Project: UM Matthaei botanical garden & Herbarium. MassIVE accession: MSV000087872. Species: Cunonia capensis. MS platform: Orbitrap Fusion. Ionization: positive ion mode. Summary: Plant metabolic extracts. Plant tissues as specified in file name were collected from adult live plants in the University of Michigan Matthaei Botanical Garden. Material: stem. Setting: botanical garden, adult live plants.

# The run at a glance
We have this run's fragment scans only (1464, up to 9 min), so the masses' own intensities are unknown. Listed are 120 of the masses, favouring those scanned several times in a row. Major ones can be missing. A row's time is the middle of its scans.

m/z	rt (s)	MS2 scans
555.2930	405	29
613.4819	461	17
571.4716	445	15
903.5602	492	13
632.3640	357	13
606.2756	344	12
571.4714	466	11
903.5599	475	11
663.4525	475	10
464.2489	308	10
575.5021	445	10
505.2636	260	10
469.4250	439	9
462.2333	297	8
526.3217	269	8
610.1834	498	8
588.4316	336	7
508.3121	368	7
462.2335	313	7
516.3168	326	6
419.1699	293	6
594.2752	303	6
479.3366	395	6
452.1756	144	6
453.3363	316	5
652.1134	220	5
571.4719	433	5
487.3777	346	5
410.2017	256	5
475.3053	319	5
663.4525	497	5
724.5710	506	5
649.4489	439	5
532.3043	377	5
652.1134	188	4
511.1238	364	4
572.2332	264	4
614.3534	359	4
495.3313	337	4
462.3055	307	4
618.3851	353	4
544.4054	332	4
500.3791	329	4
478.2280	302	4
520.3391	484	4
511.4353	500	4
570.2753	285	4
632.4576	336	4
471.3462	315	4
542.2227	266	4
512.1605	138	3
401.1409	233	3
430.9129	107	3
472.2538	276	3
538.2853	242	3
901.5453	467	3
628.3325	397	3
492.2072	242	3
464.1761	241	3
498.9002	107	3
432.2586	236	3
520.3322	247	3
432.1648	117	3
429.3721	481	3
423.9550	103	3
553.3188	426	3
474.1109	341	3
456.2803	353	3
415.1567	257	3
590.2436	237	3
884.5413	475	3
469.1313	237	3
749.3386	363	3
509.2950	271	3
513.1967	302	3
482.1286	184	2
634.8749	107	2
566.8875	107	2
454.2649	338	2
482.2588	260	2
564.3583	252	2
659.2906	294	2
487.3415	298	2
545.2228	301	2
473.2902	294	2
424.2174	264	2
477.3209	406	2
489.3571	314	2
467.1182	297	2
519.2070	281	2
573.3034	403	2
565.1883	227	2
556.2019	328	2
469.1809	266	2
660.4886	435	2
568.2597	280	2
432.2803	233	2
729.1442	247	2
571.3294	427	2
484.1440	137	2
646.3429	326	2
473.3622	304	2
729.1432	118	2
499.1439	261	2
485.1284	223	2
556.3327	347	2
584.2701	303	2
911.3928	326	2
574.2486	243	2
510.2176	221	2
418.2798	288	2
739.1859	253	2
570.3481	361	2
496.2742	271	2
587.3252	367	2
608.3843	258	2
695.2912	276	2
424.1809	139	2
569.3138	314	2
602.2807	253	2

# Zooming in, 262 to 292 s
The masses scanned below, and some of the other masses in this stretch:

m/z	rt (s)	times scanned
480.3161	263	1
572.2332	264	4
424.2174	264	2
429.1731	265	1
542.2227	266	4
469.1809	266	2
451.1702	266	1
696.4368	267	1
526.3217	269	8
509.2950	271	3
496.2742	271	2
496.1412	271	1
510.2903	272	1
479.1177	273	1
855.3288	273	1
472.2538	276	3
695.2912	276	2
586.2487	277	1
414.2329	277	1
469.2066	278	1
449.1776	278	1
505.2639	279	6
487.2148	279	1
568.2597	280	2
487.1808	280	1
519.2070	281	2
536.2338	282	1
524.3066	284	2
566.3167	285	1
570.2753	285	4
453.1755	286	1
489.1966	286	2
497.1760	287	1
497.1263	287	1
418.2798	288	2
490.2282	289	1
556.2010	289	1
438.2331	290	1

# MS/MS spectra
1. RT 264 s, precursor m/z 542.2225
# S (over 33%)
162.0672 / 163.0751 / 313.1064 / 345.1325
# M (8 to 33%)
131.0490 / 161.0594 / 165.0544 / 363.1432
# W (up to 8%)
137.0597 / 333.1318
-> [M+NH4]+ of C25H32O12; a weak lead is COc1cc(C2Oc3cc(CCCO)cc(OC4OC(CO)C(O)C(O)C4O)c3OC2CO)ccc1O or something close to it. Class: Lignan glycosides.
Structure candidates for C25H32O12 [M+NH4]+, most likely first: 0.24 COc1cc(C2Oc3cc(CCCO)cc(OC4OC(CO)C(O)C(O)C4O)c3OC2CO)ccc1O; 0.04 COc1cc(C2Oc3cc(CCCO)cc(O)c3OC2CO)ccc1OC1OC(CO)C(O)C(O)C1O; 0.72 something else
Peak formulas, by exact mass: 131.0490 = C9H7O+; 137.0597 = C8H9O2+; 161.0594 = C10H9O2+; 162.0672 = C10H10O2+•; 163.0751 = C10H11O2+; 165.0544 = C9H9O3+; 345.1325 = C19H21O6+; 363.1432 = C19H23O7+

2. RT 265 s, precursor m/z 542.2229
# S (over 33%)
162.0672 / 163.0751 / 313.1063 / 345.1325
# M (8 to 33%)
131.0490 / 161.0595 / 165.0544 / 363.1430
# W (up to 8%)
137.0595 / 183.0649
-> [M+NH4]+ of C25H32O12; a weak lead is COc1cc(C2Oc3cc(CCCO)cc(OC4OC(CO)C(O)C(O)C4O)c3OC2CO)ccc1O or something close to it. Class: Lignan glycosides.
Structure candidates for C25H32O12 [M+NH4]+, most likely first: 0.24 COc1cc(C2Oc3cc(CCCO)cc(OC4OC(CO)C(O)C(O)C4O)c3OC2CO)ccc1O; 0.04 COc1cc(C2Oc3cc(CCCO)cc(O)c3OC2CO)ccc1OC1OC(CO)C(O)C(O)C1O; 0.72 something else
Peak formulas, by exact mass: 131.0490 = C9H7O+; 137.0595 = C8H9O2+; 161.0595 = C10H9O2+; 162.0672 = C10H10O2+•; 163.0751 = C10H11O2+; 165.0544 = C9H9O3+; 183.0649 = C9H11O4+; 345.1325 = C19H21O6+; 363.1430 = C19H23O7+

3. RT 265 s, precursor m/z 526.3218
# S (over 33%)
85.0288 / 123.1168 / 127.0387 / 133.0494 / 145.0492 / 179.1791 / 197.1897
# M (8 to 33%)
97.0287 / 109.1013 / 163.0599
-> [M+NH4]+ of C24H44O11; a weak lead is CC(O)CCC1C(C)CC(OC2OC(COC3OCC(O)(CO)C3O)C(O)C(O)C2O)CC1(C)C or something close to it.
Peak formulas, by exact mass: 85.0288 = C4H5O2+; 97.0287 = C5H5O2+; 109.1013 = C8H13+; 123.1168 = C9H15+; 127.0387 = C6H7O3+; 133.0494 = C5H9O4+; 145.0492 = C6H9O4+; 163.0599 = C6H11O5+; 179.1791 = C13H23+; 197.1897 = C13H25O+

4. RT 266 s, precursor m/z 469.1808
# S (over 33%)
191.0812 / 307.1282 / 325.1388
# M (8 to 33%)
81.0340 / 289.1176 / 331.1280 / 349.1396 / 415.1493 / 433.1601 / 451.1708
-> Ion formula probably C21H29N2O10+.
Peak formulas, by exact mass: 81.0340 = C5H5O+; 191.0812 = C10H11N2O2+; 289.1176 = C15H17N2O4+; 307.1282 = C15H19N2O5+; 325.1388 = C15H21N2O6+; 331.1280 = C17H19N2O5+; 349.1396 = C17H21N2O6+; 415.1493 = C21H23N2O7+; 433.1601 = C21H25N2O8+; 451.1708 = C21H27N2O9+

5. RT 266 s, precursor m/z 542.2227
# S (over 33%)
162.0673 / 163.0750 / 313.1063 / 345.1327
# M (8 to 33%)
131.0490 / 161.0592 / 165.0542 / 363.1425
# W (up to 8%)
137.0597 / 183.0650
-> [M+NH4]+ of C25H32O12; a weak lead is COc1cc(C2Oc3cc(CCCO)cc(OC4OC(CO)C(O)C(O)C4O)c3OC2CO)ccc1O or something close to it. Class: Lignan glycosides.
Structure candidates for C25H32O12 [M+NH4]+, most likely first: 0.24 COc1cc(C2Oc3cc(CCCO)cc(OC4OC(CO)C(O)C(O)C4O)c3OC2CO)ccc1O; 0.04 COc1cc(C2Oc3cc(CCCO)cc(O)c3OC2CO)ccc1OC1OC(CO)C(O)C(O)C1O; 0.72 something else
Peak formulas, by exact mass: 131.0490 = C9H7O+; 137.0597 = C8H9O2+; 161.0592 = C10H9O2+; 162.0673 = C10H10O2+•; 163.0750 = C10H11O2+; 165.0542 = C9H9O3+; 183.0650 = C9H11O4+; 345.1327 = C19H21O6+

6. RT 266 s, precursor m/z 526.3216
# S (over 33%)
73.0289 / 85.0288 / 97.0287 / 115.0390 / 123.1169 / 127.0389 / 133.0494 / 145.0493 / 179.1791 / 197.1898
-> [M+NH4]+ of C24H44O11; a weak lead is CC(O)CCC1C(C)CC(OC2OC(COC3OCC(O)(CO)C3O)C(O)C(O)C2O)CC1(C)C or something close to it.
Peak formulas, by exact mass: 73.0289 = C3H5O2+; 85.0288 = C4H5O2+; 97.0287 = C5H5O2+; 115.0390 = C5H7O3+; 123.1169 = C9H15+; 127.0389 = C6H7O3+; 133.0494 = C5H9O4+; 145.0493 = C6H9O4+; 179.1791 = C13H23+; 197.1898 = C13H25O+

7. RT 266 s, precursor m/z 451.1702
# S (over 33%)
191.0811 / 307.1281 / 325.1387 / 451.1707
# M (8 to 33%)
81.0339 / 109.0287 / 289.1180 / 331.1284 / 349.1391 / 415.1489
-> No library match. Ranked ion formulas (unconfirmed): C21H27N2O9+ 0.86. The first would be C21H26N2O9 as [M+H]+. If C21H27N2O9+: fragment formulas: 415.1489 C21H23N2O7+, 349.1391 C17H21N2O6+, 331.1284 C17H19N2O5+, 325.1387 C15H21N2O6+, 307.1281 C15H19N2O5+, 289.1180 C15H17N2O4+, 191.0811 C10H11N2O2+, 109.0287 C6H5O2+, 81.0339 C5H5O+. Losses from the precursor: 2 H2O to 415.1489, C6H10O5 to 289.1180.

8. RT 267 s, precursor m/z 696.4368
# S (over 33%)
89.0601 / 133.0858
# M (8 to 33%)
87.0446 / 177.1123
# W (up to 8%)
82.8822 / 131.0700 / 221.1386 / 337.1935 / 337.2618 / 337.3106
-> Likely HO-PEG15-OH, OCCOCCOCCOCCOCCOCCOCCOCCOCCOCCOCCOCCOCCOCCOCCO (C30H62O16, [M+NH4]+). Class: Organooxygen compounds.
Structure candidates for C30H62O16 [M+NH4]+, most likely first: 0.88 HO-PEG15-OH, OCCOCCOCCOCCOCCOCCOCCOCCOCCOCCOCCOCCOCCOCCOCCO; 0.12 something else
Peak formulas, by exact mass: 87.0446 = C4H7O2+; 89.0601 = C4H9O2+; 131.0700 = C6H11O3+; 133.0858 = C6H13O3+; 177.1123 = C8H17O4+; 221.1386 = C10H21O5+

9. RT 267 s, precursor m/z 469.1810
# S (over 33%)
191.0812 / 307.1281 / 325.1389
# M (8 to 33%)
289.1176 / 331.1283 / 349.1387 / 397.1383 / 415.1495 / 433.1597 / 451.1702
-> Ion formula probably C21H29N2O10+.
Peak formulas, by exact mass: 191.0812 = C10H11N2O2+; 289.1176 = C15H17N2O4+; 307.1281 = C15H19N2O5+; 325.1389 = C15H21N2O6+; 331.1283 = C17H19N2O5+; 349.1387 = C17H21N2O6+; 397.1383 = C21H21N2O6+; 415.1495 = C21H23N2O7+; 433.1597 = C21H25N2O8+; 451.1702 = C21H27N2O9+

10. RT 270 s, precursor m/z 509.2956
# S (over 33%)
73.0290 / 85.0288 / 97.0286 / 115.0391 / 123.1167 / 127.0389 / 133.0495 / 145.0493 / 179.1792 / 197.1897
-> Comes out with scan 3, and the two masses fit one molecule, C24H44O11, as [M+NH4]+ there and [M+H]+ here. The ion is then C24H45O11+.
Peak formulas, by exact mass: 73.0290 = C3H5O2+; 85.0288 = C4H5O2+; 97.0286 = C5H5O2+; 115.0391 = C5H7O3+; 123.1167 = C9H15+; 127.0389 = C6H7O3+; 133.0495 = C5H9O4+; 145.0493 = C6H9O4+; 179.1792 = C13H23+; 197.1897 = C13H25O+

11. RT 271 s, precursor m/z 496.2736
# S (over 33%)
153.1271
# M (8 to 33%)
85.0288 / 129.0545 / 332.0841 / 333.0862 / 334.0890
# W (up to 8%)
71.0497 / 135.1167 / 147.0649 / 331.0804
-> Likely formula C22H38O11 ([M+NH4]+, ion C22H42NO11+).
Peak formulas, by exact mass: 71.0497 = C4H7O+; 85.0288 = C4H5O2+; 129.0545 = C6H9O3+; 135.1167 = C10H15+; 147.0649 = C6H11O4+; 153.1271 = C10H17O+

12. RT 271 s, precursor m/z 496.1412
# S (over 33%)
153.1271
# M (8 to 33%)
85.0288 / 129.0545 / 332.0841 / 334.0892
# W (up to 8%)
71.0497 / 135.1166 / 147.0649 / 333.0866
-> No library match. No confident formula. Losses from the precursor: C6H10O5 to 334.0892. Small ions: 153.1271 C10H17O+, 147.0649 C6H11O4+, 135.1166 C10H15+, 129.0545 C6H9O3+, 85.0288 C4H5O2+.

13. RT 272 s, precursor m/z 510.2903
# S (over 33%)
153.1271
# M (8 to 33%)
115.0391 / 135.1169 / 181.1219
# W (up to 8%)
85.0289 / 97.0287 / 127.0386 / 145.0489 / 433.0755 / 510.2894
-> Ion formula probably C23H44NO11+.
Peak formulas, by exact mass: 85.0289 = C4H5O2+; 97.0287 = C5H5O2+; 115.0391 = C5H7O3+; 127.0386 = C6H7O3+; 135.1169 = C10H15+; 145.0489 = C6H9O4+; 153.1271 = C10H17O+; 181.1219 = C11H17O2+; 510.2894 = C23H44NO11+ (precursor)

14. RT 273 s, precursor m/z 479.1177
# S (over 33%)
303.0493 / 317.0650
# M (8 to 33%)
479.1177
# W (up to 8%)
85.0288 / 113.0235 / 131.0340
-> Composition C22H23O12+; not identified further. Class: Flavonoids.
Peak formulas, by exact mass: 85.0288 = C4H5O2+; 303.0493 = C15H11O7+; 317.0650 = C16H13O7+; 479.1177 = C22H23O12+ (precursor)

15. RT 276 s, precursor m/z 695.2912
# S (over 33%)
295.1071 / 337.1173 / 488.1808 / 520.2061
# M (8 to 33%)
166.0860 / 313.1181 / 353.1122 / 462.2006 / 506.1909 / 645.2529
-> Likely formula C35H42N4O11 ([M+H]+, ion C35H43N4O11+). Class: Tetrapyrroles and derivatives.
Peak formulas, by exact mass: 166.0860 = C9H12NO2+; 295.1071 = C17H15N2O3+; 313.1181 = C17H17N2O4+; 337.1173 = C19H17N2O4+; 353.1122 = C19H17N2O5+; 462.2006 = C23H30N2O8+•; 488.1808 = C27H26N3O6+; 506.1909 = C27H28N3O7+; 520.2061 = C25H32N2O10+•

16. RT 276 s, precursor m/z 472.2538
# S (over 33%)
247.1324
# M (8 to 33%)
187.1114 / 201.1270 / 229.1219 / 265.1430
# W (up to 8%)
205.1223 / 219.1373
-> Likely formula C23H34O9 ([M+NH4]+, ion C23H38NO9+). Class: Prenol lipids.
Peak formulas, by exact mass: 187.1114 = C13H15O+; 201.1270 = C14H17O+; 205.1223 = C13H17O2+; 219.1373 = C14H19O2+; 229.1219 = C15H17O2+; 247.1324 = C15H19O3+; 265.1430 = C15H21O4+

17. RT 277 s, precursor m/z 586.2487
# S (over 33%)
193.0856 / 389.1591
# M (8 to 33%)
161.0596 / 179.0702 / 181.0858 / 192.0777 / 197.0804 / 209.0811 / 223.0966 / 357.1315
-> Likely formula C27H36O13 ([M+NH4]+, ion C27H40NO13+).
Peak formulas, by exact mass: 161.0596 = C10H9O2+; 179.0702 = C10H11O3+; 181.0858 = C10H13O3+; 192.0777 = C11H12O3+•; 193.0856 = C11H13O3+; 197.0804 = C10H13O4+; 209.0811 = C11H13O4+; 223.0966 = C12H15O4+; 389.1591 = C21H25O7+

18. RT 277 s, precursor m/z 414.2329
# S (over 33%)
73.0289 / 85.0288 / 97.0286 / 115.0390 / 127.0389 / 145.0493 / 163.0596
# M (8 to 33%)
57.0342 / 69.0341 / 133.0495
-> [M+NH4]+ of C17H32O10; a weak lead is hexyl 6-O-pentopyranosylhexopyranoside, CCCCCCOC1OC(COC2OCC(O)C(O)C2O)C(O)C(O)C1O or something close to it. Class: Fatty Acyls.
Structure candidates for C17H32O10 [M+NH4]+, most likely first: 0.42 hexyl 6-O-pentopyranosylhexopyranoside, CCCCCCOC1OC(COC2OCC(O)C(O)C2O)C(O)C(O)C1O; 0.09 1-Hexanol arabinosylglucoside, CCCCCCOC1OC(COC2OC(CO)C(O)C2O)C(O)C(O)C1O; 0.49 something else
Peak formulas, by exact mass: 57.0342 = C3H5O+; 69.0341 = C4H5O+; 73.0289 = C3H5O2+; 85.0288 = C4H5O2+; 97.0286 = C5H5O2+; 115.0390 = C5H7O3+; 127.0389 = C6H7O3+; 133.0495 = C5H9O4+; 145.0493 = C6H9O4+; 163.0596 = C6H11O5+

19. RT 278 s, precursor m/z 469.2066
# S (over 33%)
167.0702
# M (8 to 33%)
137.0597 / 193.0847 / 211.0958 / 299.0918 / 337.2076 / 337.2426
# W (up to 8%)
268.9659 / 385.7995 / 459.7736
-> Ion formula probably C23H33O10+. This scan alone may not settle the call.
Peak formulas, by exact mass: 137.0597 = C8H9O2+; 167.0702 = C9H11O3+; 211.0958 = C11H15O4+

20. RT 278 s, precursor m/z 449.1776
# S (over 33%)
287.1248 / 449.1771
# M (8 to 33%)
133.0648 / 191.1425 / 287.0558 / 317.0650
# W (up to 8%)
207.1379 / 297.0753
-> Likely formula C21H30O9 ([M+Na]+, ion C21H30NaO9+).
Peak formulas, by exact mass: 133.0648 = C9H9O+; 191.1425 = C13H19O+; 207.1379 = C13H19O2+; 287.1248 = C15H20NaO4+; 449.1771 = C21H30NaO9+ (precursor)

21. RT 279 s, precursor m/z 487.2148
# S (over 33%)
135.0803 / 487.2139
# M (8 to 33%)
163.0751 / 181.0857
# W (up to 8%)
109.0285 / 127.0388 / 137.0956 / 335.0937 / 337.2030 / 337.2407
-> Composition C21H36NaO11+; not identified further. Class: Fatty Acyls. This scan alone may not settle the call.
Structure candidates for C21H36O11 [M+Na]+, most likely first: 0.27 C=CC(C)(CCC=C(C)CO)OC1OC(COC2OCC(O)C(O)C2O)C(O)C(O)C1O; 0.06 C=CC(C)(CCC=C(C)CO)OC1OC(COC2OCC(O)(CO)C2O)C(O)C(O)C1O; 0.67 something else
Peak formulas, by exact mass: 109.0285 = C6H5O2+; 127.0388 = C6H7O3+; 135.0803 = C9H11O+; 137.0956 = C9H13O+; 163.0751 = C10H11O2+; 181.0857 = C10H13O3+; 487.2139 = C21H36NaO11+ (precursor)

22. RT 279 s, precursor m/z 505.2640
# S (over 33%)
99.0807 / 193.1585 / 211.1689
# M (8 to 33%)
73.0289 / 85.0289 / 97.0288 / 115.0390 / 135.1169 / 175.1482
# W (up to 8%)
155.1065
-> Composition C24H41O11+; not identified further.
Peak formulas, by exact mass: 73.0289 = C3H5O2+; 85.0289 = C4H5O2+; 97.0288 = C5H5O2+; 99.0807 = C6H11O+; 115.0390 = C5H7O3+; 135.1169 = C10H15+; 155.1065 = C9H15O2+; 175.1482 = C13H19+; 193.1585 = C13H21O+; 211.1689 = C13H23O2+

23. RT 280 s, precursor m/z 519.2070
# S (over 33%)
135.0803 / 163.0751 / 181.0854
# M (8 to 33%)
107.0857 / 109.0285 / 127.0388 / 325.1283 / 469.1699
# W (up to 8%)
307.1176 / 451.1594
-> Composition C23H35O13+; not identified further.
Peak formulas, by exact mass: 107.0857 = C8H11+; 109.0285 = C6H5O2+; 127.0388 = C6H7O3+; 135.0803 = C9H11O+; 163.0751 = C10H11O2+; 181.0854 = C10H13O3+; 307.1176 = C16H19O6+; 325.1283 = C16H21O7+; 451.1594 = C22H27O10+; 469.1699 = C22H29O11+

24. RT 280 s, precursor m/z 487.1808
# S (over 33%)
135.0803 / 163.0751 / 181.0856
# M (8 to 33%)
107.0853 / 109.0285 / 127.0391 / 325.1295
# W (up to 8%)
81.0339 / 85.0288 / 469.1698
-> Composition C22H31O12+; not identified further.
Peak formulas, by exact mass: 81.0339 = C5H5O+; 85.0288 = C4H5O2+; 107.0853 = C8H11+; 109.0285 = C6H5O2+; 127.0391 = C6H7O3+; 135.0803 = C9H11O+; 163.0751 = C10H11O2+; 181.0856 = C10H13O3+; 469.1698 = C22H29O11+

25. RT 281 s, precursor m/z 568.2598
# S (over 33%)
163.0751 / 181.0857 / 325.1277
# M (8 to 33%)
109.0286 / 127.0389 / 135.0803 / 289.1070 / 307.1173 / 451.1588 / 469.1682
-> Likely formula C24H38O14 ([M+NH4]+, ion C24H42NO14+).
Peak formulas, by exact mass: 109.0286 = C6H5O2+; 127.0389 = C6H7O3+; 135.0803 = C9H11O+; 163.0751 = C10H11O2+; 181.0857 = C10H13O3+; 289.1070 = C16H17O5+; 307.1173 = C16H19O6+; 451.1588 = C22H27O10+

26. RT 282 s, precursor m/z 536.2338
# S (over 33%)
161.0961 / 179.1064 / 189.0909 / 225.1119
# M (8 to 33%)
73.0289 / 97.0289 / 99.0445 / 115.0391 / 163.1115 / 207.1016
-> Likely formula C23H34O13 ([M+NH4]+, ion C23H38NO13+). This scan alone may not settle the call.
Structure candidates for C23H34O13 [M+NH4]+, most likely first: 0.17 C=CCc1cc(OC)c(OC2OC(COC3OC(CO)C(O)C(O)C3O)C(O)C(O)C2O)c(OC)c1; 0.83 something else
Peak formulas, by exact mass: 73.0289 = C3H5O2+; 97.0289 = C5H5O2+; 99.0445 = C5H7O2+; 115.0391 = C5H7O3+; 161.0961 = C11H13O+; 163.1115 = C11H15O+; 179.1064 = C11H15O2+; 189.0909 = C12H13O2+; 207.1016 = C12H15O3+; 225.1119 = C12H17O4+

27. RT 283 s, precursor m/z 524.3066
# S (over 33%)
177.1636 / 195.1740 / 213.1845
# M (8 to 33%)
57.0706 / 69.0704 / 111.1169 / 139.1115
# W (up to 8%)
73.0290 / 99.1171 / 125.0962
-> Likely formula C24H42O11 ([M+NH4]+, ion C24H46NO11+).
Peak formulas, by exact mass: 57.0706 = C4H9+; 69.0704 = C5H9+; 73.0290 = C3H5O2+; 99.1171 = C7H15+; 111.1169 = C8H15+; 125.0962 = C8H13O+; 139.1115 = C9H15O+; 177.1636 = C13H21+; 195.1740 = C13H23O+; 213.1845 = C13H25O2+

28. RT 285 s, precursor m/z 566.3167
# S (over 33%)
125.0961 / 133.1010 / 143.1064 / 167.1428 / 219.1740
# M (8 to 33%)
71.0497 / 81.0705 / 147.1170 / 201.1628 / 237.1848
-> Likely formula C26H44O12 ([M+NH4]+, ion C26H48NO12+).
Peak formulas, by exact mass: 71.0497 = C4H7O+; 81.0705 = C6H9+; 125.0961 = C8H13O+; 133.1010 = C10H13+; 143.1064 = C8H15O2+; 147.1170 = C11H15+; 167.1428 = C11H19O+; 219.1740 = C15H23O+; 237.1848 = C15H25O2+

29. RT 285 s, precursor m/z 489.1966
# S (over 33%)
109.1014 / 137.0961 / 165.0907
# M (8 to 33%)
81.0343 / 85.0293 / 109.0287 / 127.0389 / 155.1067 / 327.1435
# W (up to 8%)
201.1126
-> Composition C22H33O12+; not identified further.
Peak formulas, by exact mass: 81.0343 = C5H5O+; 85.0293 = C4H5O2+; 109.0287 = C6H5O2+; 109.1014 = C8H13+; 127.0389 = C6H7O3+; 137.0961 = C9H13O+; 155.1067 = C9H15O2+; 165.0907 = C10H13O2+; 201.1126 = C10H17O4+; 327.1435 = C16H23O7+

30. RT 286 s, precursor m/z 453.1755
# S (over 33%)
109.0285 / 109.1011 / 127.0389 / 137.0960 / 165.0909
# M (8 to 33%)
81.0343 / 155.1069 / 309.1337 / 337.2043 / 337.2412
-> Ion formula probably C22H29O10+. This scan alone may not settle the call.
Peak formulas, by exact mass: 81.0343 = C5H5O+; 109.0285 = C6H5O2+; 109.1011 = C8H13+; 127.0389 = C6H7O3+; 137.0960 = C9H13O+; 155.1069 = C9H15O2+; 165.0909 = C10H13O2+; 309.1337 = C16H21O6+

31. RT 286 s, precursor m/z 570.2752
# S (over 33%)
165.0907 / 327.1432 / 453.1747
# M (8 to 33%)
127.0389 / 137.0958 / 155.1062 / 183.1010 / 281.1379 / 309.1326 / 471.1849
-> Likely formula C24H40O14 ([M+NH4]+, ion C24H44NO14+).
Peak formulas, by exact mass: 127.0389 = C6H7O3+; 137.0958 = C9H13O+; 155.1062 = C9H15O2+; 165.0907 = C10H13O2+; 183.1010 = C10H15O3+; 281.1379 = C15H21O5+; 309.1326 = C16H21O6+; 453.1747 = C22H29O10+; 471.1849 = C22H31O11+

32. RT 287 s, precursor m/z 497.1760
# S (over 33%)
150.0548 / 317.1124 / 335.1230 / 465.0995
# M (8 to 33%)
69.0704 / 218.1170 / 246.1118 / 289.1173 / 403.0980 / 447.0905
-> Ion formula probably C22H29N2O11+.
Peak formulas, by exact mass: 69.0704 = C5H9+; 150.0548 = C8H8NO2+; 218.1170 = C13H16NO2+; 246.1118 = C14H16NO3+; 317.1124 = C16H17N2O5+; 335.1230 = C16H19N2O6+; 403.0980 = C15H19N2O11+

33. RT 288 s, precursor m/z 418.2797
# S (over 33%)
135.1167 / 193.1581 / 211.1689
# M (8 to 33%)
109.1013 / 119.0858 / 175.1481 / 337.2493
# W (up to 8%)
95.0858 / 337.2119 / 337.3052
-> Likely formula C21H36O7 ([M+NH4]+, ion C21H40NO7+).
Peak formulas, by exact mass: 95.0858 = C7H11+; 109.1013 = C8H13+; 119.0858 = C9H11+; 135.1167 = C10H15+; 175.1481 = C13H19+; 193.1581 = C13H21O+; 211.1689 = C13H23O2+

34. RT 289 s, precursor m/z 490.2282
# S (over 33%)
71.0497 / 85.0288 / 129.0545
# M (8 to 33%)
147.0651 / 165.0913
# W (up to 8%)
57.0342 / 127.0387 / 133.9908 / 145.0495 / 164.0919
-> [M+NH4]+ of C22H32O11; a weak lead is Eugenol rutinoside, C=CCc1ccc(OC2OC(COC3OC(C)C(O)C(O)C3O)C(O)C(O)C2O)c(OC)c1 or something close to it.
Structure candidates for C22H32O11 [M+NH4]+, most likely first: 0.35 Eugenol rutinoside, C=CCc1ccc(OC2OC(COC3OC(C)C(O)C(O)C3O)C(O)C(O)C2O)c(OC)c1; 0.65 something else
Peak formulas, by exact mass: 57.0342 = C3H5O+; 71.0497 = C4H7O+; 85.0288 = C4H5O2+; 129.0545 = C6H9O3+; 145.0495 = C6H9O4+; 147.0651 = C6H11O4+; 164.0919 = C6H14NO4+; 165.0913 = C10H13O2+

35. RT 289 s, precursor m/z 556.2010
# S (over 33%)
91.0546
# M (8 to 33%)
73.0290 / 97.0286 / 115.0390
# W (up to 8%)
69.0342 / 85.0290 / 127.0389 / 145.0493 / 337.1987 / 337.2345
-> Likely formula C25H30O13 ([M+NH4]+, ion C25H34NO13+).
Structure candidates for C25H30O13 [M+NH4]+, most likely first: 0.08 O=C(OCc1ccccc1)c1cc(O)ccc1OC1OC(COC2OCC(O)C(O)C2O)C(O)C(O)C1O (in silico); 0.05 O=C(OCc1ccccc1)c1c(O)cccc1OC1OC(COC2OCC(O)C(O)C2O)C(O)C(O)C1O (in silico); 0.04 O=C(OCc1ccccc1)c1ccc(OC2OC(COC3OCC(O)C(O)C3O)C(O)C(O)C2O)cc1O; 0.83 something else
Peak formulas, by exact mass: 69.0342 = C4H5O+; 73.0290 = C3H5O2+; 85.0290 = C4H5O2+; 91.0546 = C7H7+; 97.0286 = C5H5O2+; 115.0390 = C5H7O3+; 127.0389 = C6H7O3+; 145.0493 = C6H9O4+

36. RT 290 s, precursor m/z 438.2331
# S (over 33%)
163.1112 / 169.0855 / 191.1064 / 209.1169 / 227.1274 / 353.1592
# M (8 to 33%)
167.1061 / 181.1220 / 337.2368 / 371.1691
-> Likely formula C19H32O10 ([M+NH4]+, ion C19H36NO10+). Class: Fatty Acyls. This scan alone may not settle the call.
Structure candidates for C19H32O10 [M+NH4]+, most likely first: 0.11 C=CC(CCC=CC)OC1OC(COC2OCC(O)C(O)C2O)C(O)C(O)C1O (in silico); 0.89 something else
Peak formulas, by exact mass: 163.1112 = C11H15O+; 167.1061 = C10H15O2+; 169.0855 = C9H13O3+; 181.1220 = C11H17O2+; 191.1064 = C12H15O2+; 209.1169 = C12H17O3+; 227.1274 = C12H19O4+; 353.1592 = C18H25O7+; 371.1691 = C18H27O8+

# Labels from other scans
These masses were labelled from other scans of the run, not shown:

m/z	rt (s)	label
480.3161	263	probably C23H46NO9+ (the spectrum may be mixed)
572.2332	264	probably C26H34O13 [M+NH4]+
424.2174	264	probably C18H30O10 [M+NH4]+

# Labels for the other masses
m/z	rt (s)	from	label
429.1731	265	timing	probably [M+Na]+ of the molecule that gives 424.2174 (C18H30O10)
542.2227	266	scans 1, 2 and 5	tentatively COc1cc(C2Oc3cc(CCCO)cc(OC4OC(CO)C(O)C(O)C4O)c3OC2CO)ccc1O or an isomer, C25H32O12 [M+NH4]+
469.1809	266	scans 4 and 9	tentatively C21H29N2O10+
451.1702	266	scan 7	unknown
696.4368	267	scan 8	likely HO-PEG15-OH, C30H62O16 [M+NH4]+, usually a lab contaminant
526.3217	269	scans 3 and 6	tentatively CC(O)CCC1C(C)CC(OC2OC(COC3OCC(O)(CO)C3O)C(O)C(O)C2O)CC1(C)C or an isomer, C24H44O11 [M+NH4]+
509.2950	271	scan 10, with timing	probably [M+H]+ of the molecule that gives 526.3217 (C24H44O11)
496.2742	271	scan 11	probably C22H38O11 [M+NH4]+
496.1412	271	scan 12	unknown
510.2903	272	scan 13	tentatively C23H44NO11+
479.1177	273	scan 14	C22H23O12+
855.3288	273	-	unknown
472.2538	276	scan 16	probably C23H34O9 [M+NH4]+
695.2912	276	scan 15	probably C35H42N4O11 [M+H]+
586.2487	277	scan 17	probably C27H36O13 [M+NH4]+
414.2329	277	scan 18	tentatively hexyl 6-O-pentopyranosylhexopyranoside or an isomer, C17H32O10 [M+NH4]+
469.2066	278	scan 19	tentatively C23H33O10+
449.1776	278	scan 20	probably C21H30O9 [M+Na]+
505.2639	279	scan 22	C24H41O11+
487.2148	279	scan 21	probably C21H36NaO11+
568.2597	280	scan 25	probably C24H38O14 [M+NH4]+
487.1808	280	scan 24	C22H31O12+
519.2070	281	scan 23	C23H35O13+
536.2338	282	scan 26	probably C23H34O13 [M+NH4]+
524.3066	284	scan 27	probably C24H42O11 [M+NH4]+
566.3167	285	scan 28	probably C26H44O12 [M+NH4]+
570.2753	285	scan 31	probably C24H40O14 [M+NH4]+
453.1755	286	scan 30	tentatively C22H29O10+
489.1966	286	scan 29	C22H33O12+
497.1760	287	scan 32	tentatively C22H29N2O11+
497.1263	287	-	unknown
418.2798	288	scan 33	probably C21H36O7 [M+NH4]+
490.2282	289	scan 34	tentatively Eugenol rutinoside or an isomer, C22H32O11 [M+NH4]+
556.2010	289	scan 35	probably C25H30O13 [M+NH4]+
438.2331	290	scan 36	probably C19H32O10 [M+NH4]+

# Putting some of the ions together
- At 264 s, 2 masses probably come from one molecule, C18H30O10: 424.2174 [M+NH4]+ and 429.1731 [M+Na]+.
- At 269 s, 2 masses probably come from one molecule, tentatively CC(O)CCC1C(C)CC(OC2OC(COC3OCC(O)(CO)C3O)C(O)C(O)C2O)CC1(C)C or an isomer (C24H44O11): 526.3217 [M+NH4]+ and 509.2950 [M+H]+.